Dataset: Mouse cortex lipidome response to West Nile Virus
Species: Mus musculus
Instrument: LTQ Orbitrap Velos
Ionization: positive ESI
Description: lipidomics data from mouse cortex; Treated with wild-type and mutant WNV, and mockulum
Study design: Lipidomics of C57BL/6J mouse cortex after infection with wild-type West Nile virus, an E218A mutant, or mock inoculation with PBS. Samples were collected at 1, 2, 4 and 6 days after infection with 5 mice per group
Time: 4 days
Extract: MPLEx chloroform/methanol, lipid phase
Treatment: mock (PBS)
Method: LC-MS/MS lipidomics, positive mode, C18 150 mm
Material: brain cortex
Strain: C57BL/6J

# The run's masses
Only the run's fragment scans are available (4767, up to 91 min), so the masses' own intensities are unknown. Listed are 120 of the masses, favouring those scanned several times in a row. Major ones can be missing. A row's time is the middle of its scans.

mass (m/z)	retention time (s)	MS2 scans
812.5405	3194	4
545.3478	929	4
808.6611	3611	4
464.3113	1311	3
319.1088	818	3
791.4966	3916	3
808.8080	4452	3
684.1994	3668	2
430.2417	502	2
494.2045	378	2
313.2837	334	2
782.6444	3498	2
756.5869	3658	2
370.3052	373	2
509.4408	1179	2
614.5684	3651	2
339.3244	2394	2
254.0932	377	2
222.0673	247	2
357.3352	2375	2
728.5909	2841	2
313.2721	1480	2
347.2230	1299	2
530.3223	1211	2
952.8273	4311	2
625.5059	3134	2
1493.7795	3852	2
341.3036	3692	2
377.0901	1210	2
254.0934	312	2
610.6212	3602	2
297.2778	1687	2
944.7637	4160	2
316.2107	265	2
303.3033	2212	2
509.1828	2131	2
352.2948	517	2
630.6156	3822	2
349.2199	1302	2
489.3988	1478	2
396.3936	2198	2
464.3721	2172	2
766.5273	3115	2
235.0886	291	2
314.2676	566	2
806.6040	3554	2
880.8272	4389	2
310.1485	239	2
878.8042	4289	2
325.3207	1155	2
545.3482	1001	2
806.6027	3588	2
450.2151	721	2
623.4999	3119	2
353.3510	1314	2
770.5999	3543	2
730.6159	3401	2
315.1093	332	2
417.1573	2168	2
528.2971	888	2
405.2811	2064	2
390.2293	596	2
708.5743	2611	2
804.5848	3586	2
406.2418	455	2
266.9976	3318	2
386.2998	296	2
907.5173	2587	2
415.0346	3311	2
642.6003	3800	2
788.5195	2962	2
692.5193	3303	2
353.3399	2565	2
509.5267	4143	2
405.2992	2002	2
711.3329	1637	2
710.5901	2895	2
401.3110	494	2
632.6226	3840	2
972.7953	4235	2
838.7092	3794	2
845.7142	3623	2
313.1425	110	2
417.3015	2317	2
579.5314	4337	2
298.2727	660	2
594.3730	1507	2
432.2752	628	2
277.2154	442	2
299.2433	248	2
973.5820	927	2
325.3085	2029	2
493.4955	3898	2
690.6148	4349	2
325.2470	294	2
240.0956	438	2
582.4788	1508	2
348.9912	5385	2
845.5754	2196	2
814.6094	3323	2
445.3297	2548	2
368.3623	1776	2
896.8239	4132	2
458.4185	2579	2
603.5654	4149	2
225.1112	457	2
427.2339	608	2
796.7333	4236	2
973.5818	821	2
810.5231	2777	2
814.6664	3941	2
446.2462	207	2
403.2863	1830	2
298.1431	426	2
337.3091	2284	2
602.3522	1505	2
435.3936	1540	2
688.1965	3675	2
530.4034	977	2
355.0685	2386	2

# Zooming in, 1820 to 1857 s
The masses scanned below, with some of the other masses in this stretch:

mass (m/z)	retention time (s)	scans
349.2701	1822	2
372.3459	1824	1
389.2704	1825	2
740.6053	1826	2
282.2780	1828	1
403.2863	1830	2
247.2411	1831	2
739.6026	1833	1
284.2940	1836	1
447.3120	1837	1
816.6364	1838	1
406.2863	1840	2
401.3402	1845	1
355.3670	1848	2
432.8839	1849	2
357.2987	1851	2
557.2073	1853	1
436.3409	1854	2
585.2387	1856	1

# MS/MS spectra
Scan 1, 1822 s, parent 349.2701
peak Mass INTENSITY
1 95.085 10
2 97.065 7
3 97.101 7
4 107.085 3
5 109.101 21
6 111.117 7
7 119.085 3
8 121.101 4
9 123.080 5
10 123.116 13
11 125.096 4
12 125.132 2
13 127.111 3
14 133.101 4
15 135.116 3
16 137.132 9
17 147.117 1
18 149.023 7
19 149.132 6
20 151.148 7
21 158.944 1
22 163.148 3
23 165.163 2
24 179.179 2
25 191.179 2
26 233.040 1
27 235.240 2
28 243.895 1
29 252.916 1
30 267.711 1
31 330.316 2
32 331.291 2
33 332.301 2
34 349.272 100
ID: Fragment formulas: 123.116 C9H15+, 109.101 C8H13+, 95.085 C7H11+. Ion C22H37O3+; neutral C22H36O3, RDBE 5; structure open.

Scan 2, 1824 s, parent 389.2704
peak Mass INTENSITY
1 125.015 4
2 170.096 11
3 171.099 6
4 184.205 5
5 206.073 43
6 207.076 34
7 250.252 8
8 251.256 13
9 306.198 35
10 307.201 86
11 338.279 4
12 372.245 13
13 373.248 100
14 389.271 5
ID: Mass differences fit NH3 to 372.245. Small ions: 170.096 C12H12N+.

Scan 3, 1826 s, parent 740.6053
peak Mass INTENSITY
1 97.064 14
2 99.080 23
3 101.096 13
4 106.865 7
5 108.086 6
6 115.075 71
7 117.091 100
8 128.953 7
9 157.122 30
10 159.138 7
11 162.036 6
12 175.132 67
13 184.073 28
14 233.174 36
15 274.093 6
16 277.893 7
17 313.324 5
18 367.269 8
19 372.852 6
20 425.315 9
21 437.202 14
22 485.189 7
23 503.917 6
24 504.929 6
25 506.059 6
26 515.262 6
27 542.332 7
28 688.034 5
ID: Small ions: 159.138 C9H19O2+, 99.080 C6H11O+.

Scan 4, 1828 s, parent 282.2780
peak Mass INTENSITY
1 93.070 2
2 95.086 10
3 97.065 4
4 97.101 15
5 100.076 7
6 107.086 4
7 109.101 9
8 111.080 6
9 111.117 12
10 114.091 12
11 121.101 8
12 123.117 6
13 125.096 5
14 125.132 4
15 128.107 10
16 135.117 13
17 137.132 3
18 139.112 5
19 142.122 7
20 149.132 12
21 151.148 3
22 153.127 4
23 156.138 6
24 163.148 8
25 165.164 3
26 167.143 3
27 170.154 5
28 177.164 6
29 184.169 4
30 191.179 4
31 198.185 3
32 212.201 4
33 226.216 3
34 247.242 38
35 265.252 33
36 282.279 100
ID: Peaks explained: 265.252 C18H33O+, 247.242 C18H31+, 135.117 C10H15+, 97.101 C7H13+. Tentatively the lipid FA 18:1 amide (C18H35NO, [M+H]+). Estimated probability 0.50.

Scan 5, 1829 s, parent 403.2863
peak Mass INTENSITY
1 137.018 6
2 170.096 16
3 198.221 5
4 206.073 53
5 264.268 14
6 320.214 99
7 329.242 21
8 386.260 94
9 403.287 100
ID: Candidate ion formulas, none certain: C25H40ClN2+, score 0.27. Mass differences fit NH3 to 386.260. Small ions: 170.096 C12H12N+.

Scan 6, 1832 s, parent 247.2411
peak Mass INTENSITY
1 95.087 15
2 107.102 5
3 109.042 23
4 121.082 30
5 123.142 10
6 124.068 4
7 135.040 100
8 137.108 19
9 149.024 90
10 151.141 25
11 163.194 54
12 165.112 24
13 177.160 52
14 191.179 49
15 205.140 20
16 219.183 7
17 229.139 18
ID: Composition C18H31+; not identified further. A better scan would help confirm this. Some main peaks are unassigned, so the spectrum may be mixed.

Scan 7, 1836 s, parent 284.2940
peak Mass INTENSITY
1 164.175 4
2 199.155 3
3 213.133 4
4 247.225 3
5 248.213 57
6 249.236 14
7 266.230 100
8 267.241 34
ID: Ion formula probably C18H38NO+. Some main peaks are unassigned, so the spectrum may be mixed.

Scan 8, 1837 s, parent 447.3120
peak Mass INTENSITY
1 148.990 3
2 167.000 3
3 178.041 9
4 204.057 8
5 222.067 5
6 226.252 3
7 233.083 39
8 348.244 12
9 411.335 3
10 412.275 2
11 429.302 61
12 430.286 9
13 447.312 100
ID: Candidate ion formulas, none certain: C27H44ClN2O+, score 0.50. Mass differences fit NH3 to 430.286, H2O to 429.302.

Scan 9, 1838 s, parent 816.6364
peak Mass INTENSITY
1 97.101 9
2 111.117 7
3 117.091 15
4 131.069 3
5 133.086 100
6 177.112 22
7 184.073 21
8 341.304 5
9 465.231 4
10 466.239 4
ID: Fragments: 341.304 C21H41O3+, 177.112 C8H17O4+, 133.086 C6H13O3+, 117.091 C6H13O2+, 111.117 C8H15+, 97.101 C7H13+. Likely formula C42H86O13 ([M+NH4]+, ion C42H90NO13+). Estimated probability 0.90. Class: Organooxygen compounds.
Possible structures for C42H86O13 [M+NH4]+ (probability):
- 49% CCCCCCCCCCCCCCCCCCOCCOCCOCCOCCOCCOCCOCCOCCOCCOCCOCCOCCO
- 51% something else

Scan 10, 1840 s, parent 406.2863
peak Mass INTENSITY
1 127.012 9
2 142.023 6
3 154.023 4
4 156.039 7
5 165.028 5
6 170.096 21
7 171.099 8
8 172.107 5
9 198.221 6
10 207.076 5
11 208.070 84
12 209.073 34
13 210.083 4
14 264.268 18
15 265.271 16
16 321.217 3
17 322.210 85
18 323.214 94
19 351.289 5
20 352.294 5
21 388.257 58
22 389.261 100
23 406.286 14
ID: Mass differences fit NH3 to 389.261. Small ions: 170.096 C12H12N+.

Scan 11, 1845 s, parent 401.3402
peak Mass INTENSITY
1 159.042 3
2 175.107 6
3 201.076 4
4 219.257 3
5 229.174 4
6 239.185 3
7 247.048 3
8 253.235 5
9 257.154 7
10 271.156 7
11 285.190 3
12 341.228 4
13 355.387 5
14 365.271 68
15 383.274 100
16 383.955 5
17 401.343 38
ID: Composition C27H45O2+; not identified further. A better scan would help confirm this. Some main peaks are unassigned, so the spectrum may be mixed.

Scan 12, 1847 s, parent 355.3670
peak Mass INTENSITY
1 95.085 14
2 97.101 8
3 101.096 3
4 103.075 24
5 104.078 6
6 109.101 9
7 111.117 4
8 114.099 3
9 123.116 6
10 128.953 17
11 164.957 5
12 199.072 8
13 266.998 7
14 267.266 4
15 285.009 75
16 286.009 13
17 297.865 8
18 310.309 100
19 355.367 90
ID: Reads as siloxane background ion. Estimated probability 0.95.

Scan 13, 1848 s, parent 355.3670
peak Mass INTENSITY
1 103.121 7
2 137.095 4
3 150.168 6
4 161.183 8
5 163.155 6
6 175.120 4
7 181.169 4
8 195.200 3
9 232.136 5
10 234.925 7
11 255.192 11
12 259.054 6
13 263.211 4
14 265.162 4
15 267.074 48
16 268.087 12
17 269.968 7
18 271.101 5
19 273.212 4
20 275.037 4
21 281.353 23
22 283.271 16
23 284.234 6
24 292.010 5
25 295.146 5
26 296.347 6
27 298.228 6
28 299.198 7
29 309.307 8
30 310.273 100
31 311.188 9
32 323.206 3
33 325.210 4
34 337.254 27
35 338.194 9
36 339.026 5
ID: Reads as siloxane background ion. A better scan would help confirm this. Estimated probability 0.93.

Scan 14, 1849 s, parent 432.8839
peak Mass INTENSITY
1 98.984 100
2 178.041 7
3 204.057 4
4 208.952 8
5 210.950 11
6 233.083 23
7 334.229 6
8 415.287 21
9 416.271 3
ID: Reads as inorganic or metal-containing ion. A better scan would help confirm this. Estimated probability 0.78.

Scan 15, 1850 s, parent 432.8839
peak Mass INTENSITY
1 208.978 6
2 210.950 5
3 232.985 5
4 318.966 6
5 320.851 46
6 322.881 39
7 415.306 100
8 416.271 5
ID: Reads as inorganic or metal-containing ion. A better scan would help confirm this. Estimated probability 0.74.

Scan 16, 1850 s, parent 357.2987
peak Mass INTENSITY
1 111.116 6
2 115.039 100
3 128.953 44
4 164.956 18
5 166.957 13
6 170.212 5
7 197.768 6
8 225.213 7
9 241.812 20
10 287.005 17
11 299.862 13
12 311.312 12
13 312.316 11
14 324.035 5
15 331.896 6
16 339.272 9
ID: Peaks explained: 115.039 C5H7O3+, 111.116 C8H15+. Likely formula C21H40O4 ([M+H]+, ion C21H41O4+).

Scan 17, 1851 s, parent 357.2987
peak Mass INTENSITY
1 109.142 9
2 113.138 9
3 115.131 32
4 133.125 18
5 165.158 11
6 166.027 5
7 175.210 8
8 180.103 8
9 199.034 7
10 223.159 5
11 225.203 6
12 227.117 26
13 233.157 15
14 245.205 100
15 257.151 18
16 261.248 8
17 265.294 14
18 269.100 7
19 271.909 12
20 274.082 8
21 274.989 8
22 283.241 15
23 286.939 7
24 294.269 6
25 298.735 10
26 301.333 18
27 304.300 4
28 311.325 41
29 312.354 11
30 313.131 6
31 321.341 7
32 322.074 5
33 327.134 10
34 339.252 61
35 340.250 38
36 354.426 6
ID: Ion formula probably C21H41O4+. A better scan would help confirm this. Some main peaks are unassigned, so the spectrum may be mixed.

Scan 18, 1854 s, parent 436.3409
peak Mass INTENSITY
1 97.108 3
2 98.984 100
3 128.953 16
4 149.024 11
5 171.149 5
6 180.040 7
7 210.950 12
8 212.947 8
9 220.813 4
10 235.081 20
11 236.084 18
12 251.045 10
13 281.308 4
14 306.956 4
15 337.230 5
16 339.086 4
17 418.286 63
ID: Ion formula probably C26H46NO4+. A better scan would help confirm this. Some main peaks are unassigned, so the spectrum may be mixed.

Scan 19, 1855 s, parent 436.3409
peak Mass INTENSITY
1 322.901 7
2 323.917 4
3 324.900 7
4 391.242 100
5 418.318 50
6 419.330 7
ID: Ion formula probably C26H46NO4+. A better scan would help confirm this. Some main peaks are unassigned, so the spectrum may be mixed.

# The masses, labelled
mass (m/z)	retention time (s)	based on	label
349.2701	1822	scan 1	C22H37O3+
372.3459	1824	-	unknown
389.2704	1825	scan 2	unknown
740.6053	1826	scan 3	unknown
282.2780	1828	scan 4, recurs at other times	tentatively FA 18:1 amide, C18H35NO [M+H]+, usually a lab contaminant (perhaps background, or a peak's tail)
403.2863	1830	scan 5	unknown
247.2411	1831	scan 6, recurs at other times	probably C18H31+ (the spectrum may be mixed) (perhaps background, or a peak's tail)
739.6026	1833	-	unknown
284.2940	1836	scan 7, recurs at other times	tentatively C18H38NO+ (the spectrum may be mixed) (perhaps background, or a peak's tail)
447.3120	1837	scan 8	unknown
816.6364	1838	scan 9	probably C42H86O13 [M+NH4]+
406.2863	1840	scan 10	unknown
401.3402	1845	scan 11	probably C27H45O2+ (the spectrum may be mixed)
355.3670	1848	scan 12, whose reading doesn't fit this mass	unknown
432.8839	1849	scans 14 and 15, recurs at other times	probably an inorganic or metal-containing ion (perhaps background, or a peak's tail)
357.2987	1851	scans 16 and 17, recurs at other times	probably C21H40O4 [M+H]+ (perhaps background, or a peak's tail)
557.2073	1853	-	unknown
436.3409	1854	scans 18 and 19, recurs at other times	tentatively C26H46NO4+ (the spectrum may be mixed) (perhaps background, or a peak's tail)
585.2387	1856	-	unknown